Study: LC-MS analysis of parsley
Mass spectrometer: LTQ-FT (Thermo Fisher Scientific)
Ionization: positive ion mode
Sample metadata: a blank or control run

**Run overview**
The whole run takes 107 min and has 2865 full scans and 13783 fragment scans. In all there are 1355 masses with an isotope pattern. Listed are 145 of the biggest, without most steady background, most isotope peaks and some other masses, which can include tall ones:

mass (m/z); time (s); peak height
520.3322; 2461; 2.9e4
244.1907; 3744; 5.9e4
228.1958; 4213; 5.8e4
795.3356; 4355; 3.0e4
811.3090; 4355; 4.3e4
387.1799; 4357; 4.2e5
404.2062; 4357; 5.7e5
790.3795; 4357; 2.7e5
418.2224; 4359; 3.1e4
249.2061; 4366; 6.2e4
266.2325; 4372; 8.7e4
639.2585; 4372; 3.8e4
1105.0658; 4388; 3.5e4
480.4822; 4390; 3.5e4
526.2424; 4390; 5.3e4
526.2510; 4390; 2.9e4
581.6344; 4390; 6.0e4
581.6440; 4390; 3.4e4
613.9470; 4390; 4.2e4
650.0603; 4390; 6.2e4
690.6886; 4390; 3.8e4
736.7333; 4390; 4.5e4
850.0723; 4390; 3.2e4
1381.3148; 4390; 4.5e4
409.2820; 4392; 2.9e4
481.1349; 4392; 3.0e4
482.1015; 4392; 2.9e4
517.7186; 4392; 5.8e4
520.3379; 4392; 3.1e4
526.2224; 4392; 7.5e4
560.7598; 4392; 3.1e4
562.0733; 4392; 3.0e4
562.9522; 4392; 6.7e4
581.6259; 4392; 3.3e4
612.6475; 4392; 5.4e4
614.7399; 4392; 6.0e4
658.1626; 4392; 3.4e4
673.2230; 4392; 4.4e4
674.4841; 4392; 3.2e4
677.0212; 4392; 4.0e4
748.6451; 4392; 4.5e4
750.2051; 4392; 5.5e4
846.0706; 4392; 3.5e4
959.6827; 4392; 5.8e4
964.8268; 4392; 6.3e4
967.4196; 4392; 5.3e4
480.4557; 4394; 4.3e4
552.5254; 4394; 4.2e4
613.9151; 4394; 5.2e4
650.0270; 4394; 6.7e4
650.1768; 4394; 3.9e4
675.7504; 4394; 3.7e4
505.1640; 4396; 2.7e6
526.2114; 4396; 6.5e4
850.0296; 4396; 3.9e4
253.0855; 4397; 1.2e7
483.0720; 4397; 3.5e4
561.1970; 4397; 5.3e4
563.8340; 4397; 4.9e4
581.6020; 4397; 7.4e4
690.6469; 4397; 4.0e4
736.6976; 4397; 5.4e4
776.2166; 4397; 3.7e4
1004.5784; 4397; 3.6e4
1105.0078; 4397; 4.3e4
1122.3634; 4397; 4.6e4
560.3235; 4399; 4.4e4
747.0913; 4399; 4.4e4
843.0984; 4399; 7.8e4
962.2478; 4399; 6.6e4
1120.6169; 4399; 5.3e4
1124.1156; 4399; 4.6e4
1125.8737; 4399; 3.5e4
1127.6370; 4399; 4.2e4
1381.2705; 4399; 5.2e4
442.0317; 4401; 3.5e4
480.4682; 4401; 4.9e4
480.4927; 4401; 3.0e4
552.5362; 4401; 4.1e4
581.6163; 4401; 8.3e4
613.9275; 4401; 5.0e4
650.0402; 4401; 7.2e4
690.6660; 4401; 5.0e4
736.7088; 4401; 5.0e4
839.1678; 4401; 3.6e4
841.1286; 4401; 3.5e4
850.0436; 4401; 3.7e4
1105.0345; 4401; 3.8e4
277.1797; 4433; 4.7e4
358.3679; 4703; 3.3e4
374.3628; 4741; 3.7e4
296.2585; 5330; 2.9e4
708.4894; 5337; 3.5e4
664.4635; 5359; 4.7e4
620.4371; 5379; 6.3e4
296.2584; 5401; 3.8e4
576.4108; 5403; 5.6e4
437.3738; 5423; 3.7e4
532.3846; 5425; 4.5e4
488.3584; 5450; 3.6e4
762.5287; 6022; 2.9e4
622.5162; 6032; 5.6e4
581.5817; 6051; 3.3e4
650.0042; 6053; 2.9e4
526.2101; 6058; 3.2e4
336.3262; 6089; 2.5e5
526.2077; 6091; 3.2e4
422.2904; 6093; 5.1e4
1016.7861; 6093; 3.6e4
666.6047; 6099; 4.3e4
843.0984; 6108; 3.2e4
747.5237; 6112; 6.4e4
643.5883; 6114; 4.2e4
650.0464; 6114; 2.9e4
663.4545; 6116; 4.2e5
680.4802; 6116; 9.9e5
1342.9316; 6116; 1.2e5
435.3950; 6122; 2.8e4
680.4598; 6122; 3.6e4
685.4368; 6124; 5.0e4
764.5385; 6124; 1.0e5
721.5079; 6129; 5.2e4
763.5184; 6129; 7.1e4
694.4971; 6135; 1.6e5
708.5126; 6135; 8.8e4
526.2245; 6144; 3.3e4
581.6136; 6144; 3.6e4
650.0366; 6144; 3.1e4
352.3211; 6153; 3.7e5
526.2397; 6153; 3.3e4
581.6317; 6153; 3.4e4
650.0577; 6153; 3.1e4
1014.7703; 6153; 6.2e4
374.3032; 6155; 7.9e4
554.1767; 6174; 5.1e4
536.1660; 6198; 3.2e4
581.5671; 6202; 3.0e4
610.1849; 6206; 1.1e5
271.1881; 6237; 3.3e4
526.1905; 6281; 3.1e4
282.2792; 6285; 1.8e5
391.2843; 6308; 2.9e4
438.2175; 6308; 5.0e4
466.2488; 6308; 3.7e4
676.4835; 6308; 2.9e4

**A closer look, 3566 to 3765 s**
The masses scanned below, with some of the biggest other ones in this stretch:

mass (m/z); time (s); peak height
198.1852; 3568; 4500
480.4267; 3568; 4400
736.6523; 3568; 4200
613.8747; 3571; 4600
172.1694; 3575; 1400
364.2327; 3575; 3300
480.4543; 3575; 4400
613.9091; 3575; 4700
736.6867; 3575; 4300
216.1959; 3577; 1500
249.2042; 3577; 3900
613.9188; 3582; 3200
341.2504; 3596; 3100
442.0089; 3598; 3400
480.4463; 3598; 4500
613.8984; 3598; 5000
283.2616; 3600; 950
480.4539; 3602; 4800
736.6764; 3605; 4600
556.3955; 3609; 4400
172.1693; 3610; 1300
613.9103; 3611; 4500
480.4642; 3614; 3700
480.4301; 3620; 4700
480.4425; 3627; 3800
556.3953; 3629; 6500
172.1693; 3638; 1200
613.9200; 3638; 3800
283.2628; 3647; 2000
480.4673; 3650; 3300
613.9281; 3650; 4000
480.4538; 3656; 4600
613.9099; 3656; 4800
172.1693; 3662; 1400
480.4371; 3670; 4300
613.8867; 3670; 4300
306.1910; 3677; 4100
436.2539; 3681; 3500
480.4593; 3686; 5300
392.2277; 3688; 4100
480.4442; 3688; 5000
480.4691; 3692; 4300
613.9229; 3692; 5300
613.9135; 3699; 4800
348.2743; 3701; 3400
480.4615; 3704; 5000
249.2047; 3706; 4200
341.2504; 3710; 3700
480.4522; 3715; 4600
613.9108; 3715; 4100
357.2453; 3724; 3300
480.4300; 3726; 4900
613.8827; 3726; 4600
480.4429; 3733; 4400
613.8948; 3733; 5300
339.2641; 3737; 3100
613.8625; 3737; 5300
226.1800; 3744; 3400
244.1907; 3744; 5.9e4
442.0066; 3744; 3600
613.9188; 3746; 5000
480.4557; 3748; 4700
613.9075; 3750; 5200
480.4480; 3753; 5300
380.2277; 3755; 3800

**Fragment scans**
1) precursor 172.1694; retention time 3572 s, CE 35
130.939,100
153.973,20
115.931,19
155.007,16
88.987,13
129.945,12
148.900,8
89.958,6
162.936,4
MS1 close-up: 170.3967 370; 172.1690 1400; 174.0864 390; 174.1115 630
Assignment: Best ion formula, uncertain: C10H22NO+. Some main peaks are unassigned, so the spectrum may be mixed.

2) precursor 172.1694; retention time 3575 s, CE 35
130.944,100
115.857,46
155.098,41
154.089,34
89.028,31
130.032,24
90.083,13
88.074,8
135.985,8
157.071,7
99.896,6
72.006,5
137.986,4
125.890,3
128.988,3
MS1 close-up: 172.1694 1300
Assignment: Best ion formula, uncertain: C10H22NO+. Some main peaks are unassigned, so the spectrum may be mixed.

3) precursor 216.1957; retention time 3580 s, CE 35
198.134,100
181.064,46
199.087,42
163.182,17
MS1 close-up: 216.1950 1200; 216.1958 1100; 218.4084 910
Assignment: Best ion formula, uncertain: C12H26NO2+. Some main peaks are unassigned, so the spectrum may be mixed.

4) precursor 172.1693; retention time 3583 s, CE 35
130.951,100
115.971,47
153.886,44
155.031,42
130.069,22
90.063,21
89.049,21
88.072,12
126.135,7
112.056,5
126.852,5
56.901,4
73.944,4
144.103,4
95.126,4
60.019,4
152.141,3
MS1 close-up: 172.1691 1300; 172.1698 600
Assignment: Best ion formula, uncertain: C10H22NO+. Some main peaks are unassigned, so the spectrum may be mixed.

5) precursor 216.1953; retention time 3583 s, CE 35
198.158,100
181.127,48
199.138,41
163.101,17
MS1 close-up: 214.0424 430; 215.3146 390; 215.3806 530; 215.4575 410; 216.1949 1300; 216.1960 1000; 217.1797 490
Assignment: Best ion formula, uncertain: C12H26NO2+. Some main peaks are unassigned, so the spectrum may be mixed. The spectrum may be mixed.

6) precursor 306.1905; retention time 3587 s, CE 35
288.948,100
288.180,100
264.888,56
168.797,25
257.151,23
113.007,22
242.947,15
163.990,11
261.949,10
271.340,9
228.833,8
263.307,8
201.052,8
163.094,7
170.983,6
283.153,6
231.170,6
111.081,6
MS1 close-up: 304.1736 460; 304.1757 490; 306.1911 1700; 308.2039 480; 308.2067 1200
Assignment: Precursor loses H2O to 288.180.

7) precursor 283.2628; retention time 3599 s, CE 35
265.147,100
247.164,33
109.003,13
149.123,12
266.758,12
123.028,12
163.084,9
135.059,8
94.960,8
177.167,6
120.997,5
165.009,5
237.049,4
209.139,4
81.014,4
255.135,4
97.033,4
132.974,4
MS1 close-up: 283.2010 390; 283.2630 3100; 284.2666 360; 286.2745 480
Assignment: Best ion formula, uncertain: C18H35O2+. Some main peaks are unassigned, so the spectrum may be mixed.

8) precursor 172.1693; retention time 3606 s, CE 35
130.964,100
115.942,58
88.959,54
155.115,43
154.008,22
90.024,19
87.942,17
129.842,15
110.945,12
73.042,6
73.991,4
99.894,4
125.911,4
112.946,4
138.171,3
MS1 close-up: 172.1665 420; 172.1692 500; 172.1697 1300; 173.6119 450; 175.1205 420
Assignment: Best ion formula, uncertain: C10H22NO+. Some main peaks are unassigned, so the spectrum may be mixed.

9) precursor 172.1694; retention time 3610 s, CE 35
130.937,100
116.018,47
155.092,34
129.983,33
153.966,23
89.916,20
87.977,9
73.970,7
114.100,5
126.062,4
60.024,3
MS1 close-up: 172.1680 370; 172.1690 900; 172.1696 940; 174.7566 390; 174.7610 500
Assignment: Best ion formula, uncertain: C10H22NO+. Some main peaks are unassigned, so the spectrum may be mixed. The spectrum may be mixed.

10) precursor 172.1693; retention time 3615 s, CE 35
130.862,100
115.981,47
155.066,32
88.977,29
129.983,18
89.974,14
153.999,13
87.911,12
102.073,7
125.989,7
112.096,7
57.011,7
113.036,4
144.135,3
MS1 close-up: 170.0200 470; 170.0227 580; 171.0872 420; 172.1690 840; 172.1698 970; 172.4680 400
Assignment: Best ion formula, uncertain: C10H22NO+. A better scan would help confirm this. Some main peaks are unassigned, so the spectrum may be mixed. The spectrum may be mixed.

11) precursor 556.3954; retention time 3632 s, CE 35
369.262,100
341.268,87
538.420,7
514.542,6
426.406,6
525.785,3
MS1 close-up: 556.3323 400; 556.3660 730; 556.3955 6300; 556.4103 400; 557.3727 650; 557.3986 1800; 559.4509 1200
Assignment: Tentative formulas, best first: C29H54N3O7+, score 0.26.

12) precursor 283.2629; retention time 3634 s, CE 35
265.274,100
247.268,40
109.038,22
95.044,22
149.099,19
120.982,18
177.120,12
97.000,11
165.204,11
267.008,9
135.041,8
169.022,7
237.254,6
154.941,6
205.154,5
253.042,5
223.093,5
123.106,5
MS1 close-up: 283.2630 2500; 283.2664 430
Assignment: Best ion formula, uncertain: C18H35O2+. Some main peaks are unassigned, so the spectrum may be mixed.

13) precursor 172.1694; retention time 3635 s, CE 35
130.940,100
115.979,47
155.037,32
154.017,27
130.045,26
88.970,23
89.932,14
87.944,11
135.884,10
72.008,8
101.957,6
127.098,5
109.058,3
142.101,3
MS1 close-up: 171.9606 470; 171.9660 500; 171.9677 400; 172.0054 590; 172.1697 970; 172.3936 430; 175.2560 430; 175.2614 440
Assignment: Best ion formula, uncertain: C10H22NO+. Some main peaks are unassigned, so the spectrum may be mixed. The spectrum may be mixed.

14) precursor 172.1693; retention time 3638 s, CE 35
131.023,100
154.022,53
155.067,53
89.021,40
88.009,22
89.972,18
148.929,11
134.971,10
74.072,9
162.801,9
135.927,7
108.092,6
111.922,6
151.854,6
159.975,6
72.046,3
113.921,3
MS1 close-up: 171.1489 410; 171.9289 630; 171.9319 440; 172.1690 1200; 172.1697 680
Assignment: Best ion formula, uncertain: C10H22NO+. A better scan would help confirm this. Some main peaks are unassigned, so the spectrum may be mixed. The spectrum may be mixed.

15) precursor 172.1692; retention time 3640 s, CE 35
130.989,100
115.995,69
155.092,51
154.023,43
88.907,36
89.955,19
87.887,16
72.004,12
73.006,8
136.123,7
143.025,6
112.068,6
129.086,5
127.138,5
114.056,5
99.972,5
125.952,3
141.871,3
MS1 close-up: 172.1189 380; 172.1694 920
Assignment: Best ion formula, uncertain: C10H22NO+. Some main peaks are unassigned, so the spectrum may be mixed.

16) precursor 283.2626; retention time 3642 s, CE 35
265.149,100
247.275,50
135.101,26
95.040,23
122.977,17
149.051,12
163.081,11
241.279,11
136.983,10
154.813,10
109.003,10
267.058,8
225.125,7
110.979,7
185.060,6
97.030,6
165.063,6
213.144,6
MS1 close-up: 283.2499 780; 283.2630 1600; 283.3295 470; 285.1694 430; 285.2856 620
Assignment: Best ion formula, uncertain: C18H35O2+. A better scan would help confirm this. Some main peaks are unassigned, so the spectrum may be mixed.

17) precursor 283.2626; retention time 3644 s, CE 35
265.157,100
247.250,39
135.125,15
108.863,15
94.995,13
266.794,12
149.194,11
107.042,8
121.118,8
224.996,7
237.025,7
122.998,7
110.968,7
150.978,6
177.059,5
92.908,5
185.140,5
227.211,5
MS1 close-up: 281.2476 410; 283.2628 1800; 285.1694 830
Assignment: Best ion formula, uncertain: C18H35O2+. A better scan would help confirm this. Some main peaks are unassigned, so the spectrum may be mixed.

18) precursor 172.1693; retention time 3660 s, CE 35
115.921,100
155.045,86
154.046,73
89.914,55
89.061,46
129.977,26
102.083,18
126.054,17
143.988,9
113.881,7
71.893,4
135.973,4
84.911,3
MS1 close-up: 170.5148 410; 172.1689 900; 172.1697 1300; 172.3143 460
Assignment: Best ion formula, uncertain: C10H22NO+. Some main peaks are unassigned, so the spectrum may be mixed. The spectrum may be mixed.

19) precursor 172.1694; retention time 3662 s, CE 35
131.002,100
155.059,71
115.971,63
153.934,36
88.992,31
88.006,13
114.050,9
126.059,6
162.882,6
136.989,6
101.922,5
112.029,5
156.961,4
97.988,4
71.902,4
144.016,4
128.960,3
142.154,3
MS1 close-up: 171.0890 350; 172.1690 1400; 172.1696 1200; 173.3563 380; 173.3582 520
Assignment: Best ion formula, uncertain: C10H22NO+. Some main peaks are unassigned, so the spectrum may be mixed.

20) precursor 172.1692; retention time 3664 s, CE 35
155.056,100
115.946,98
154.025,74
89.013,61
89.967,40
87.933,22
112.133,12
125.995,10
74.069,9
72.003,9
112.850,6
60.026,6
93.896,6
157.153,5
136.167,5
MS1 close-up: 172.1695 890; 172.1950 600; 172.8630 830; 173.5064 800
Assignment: Best ion formula, uncertain: C10H22NO+. Some main peaks are unassigned, so the spectrum may be mixed. The spectrum may be mixed.

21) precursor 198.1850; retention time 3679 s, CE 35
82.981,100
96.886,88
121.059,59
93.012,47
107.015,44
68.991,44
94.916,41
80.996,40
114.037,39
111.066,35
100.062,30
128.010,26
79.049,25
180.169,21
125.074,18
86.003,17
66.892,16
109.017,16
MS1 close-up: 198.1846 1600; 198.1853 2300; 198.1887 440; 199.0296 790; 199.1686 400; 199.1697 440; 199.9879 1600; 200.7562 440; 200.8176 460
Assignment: Unassigned.

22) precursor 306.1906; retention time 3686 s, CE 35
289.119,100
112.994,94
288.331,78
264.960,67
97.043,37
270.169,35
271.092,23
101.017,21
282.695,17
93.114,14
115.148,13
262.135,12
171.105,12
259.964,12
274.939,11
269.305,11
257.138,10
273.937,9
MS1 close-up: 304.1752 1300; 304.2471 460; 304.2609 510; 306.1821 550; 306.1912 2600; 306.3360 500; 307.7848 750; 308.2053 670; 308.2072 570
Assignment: Precursor loses 2 H2O to 270.169.

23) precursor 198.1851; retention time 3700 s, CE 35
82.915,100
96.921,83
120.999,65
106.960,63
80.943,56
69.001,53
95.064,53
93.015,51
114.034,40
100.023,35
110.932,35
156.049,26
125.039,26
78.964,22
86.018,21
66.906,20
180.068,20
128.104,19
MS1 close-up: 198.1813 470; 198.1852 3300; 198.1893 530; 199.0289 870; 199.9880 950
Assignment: Best ion formula, uncertain: C12H24NO+. Some main peaks are unassigned, so the spectrum may be mixed.

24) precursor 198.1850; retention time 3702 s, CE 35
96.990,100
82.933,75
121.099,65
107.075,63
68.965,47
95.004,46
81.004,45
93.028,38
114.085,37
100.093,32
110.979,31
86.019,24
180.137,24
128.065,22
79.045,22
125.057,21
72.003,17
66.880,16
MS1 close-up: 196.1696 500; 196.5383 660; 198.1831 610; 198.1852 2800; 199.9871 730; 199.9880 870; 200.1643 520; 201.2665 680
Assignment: Best ion formula, uncertain: C12H24NO+. Some main peaks are unassigned, so the spectrum may be mixed.

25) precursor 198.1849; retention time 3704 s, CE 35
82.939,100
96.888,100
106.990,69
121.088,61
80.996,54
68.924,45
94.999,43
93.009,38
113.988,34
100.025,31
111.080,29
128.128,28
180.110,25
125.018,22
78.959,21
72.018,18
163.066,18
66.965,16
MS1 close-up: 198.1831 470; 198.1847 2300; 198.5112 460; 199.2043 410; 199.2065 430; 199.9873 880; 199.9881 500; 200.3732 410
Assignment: Best ion formula, uncertain: C12H24NO+. Some main peaks are unassigned, so the spectrum may be mixed.

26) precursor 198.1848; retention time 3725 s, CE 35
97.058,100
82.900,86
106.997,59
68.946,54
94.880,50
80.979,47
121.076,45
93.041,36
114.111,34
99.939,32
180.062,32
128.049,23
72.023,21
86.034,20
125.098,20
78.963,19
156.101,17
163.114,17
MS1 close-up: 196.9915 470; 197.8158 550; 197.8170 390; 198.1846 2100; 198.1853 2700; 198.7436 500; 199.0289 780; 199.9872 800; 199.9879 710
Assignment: Best ion formula, uncertain: C12H24NO+. Some main peaks are unassigned, so the spectrum may be mixed. The spectrum may be mixed.

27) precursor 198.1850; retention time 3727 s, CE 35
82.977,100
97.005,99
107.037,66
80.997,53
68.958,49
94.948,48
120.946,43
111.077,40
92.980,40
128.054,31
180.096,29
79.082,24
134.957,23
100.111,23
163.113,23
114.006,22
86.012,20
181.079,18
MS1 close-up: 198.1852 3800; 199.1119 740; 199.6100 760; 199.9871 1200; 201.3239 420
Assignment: Best ion formula, uncertain: C12H24NO+. Some main peaks are unassigned, so the spectrum may be mixed.

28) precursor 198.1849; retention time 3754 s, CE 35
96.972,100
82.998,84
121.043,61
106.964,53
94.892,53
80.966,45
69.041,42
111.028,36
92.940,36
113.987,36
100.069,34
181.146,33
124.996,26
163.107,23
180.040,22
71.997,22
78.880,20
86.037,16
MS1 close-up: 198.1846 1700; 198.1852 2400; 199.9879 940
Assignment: Best ion formula, uncertain: C12H24NO+. Some main peaks are unassigned, so the spectrum may be mixed.

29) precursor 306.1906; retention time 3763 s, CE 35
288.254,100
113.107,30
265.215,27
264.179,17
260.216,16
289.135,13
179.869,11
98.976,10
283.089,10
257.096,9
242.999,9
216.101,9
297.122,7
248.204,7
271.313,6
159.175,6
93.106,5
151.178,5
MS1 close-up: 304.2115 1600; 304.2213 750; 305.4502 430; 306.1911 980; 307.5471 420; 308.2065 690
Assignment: Unassigned.

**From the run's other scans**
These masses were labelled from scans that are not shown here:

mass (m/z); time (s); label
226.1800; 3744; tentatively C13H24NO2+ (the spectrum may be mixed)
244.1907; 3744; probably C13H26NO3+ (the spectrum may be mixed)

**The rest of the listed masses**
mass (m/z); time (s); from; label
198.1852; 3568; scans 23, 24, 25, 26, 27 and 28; tentatively C12H24NO+ (the spectrum may be mixed)
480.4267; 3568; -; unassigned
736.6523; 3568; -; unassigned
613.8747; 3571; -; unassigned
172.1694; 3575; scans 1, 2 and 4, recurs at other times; tentatively C10H22NO+ (the spectrum may be mixed) (perhaps background, or a peak's tail)
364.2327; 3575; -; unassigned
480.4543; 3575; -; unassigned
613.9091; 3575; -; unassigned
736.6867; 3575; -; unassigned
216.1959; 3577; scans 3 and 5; tentatively C12H26NO2+ (the spectrum may be mixed)
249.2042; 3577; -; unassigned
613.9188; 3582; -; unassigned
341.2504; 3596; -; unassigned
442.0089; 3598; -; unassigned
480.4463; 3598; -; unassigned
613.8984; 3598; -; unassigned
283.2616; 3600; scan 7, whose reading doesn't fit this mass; unassigned
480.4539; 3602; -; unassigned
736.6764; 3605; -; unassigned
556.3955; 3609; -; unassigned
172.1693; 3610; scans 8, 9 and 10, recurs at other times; tentatively C10H22NO+ (the spectrum may be mixed) (perhaps background, or a peak's tail)
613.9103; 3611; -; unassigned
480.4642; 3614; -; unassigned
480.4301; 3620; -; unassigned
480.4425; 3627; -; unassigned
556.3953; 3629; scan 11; unassigned
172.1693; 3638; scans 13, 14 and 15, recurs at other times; tentatively C10H22NO+ (the spectrum may be mixed) (perhaps background, or a peak's tail)
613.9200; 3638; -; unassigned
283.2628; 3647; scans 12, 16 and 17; tentatively C18H35O2+ (the spectrum may be mixed)
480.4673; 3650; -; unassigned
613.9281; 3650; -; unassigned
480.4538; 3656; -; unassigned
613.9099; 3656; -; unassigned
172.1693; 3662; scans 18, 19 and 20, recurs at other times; tentatively C10H22NO+ (the spectrum may be mixed) (perhaps background, or a peak's tail)
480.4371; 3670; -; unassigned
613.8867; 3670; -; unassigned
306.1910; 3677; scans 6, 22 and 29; unassigned
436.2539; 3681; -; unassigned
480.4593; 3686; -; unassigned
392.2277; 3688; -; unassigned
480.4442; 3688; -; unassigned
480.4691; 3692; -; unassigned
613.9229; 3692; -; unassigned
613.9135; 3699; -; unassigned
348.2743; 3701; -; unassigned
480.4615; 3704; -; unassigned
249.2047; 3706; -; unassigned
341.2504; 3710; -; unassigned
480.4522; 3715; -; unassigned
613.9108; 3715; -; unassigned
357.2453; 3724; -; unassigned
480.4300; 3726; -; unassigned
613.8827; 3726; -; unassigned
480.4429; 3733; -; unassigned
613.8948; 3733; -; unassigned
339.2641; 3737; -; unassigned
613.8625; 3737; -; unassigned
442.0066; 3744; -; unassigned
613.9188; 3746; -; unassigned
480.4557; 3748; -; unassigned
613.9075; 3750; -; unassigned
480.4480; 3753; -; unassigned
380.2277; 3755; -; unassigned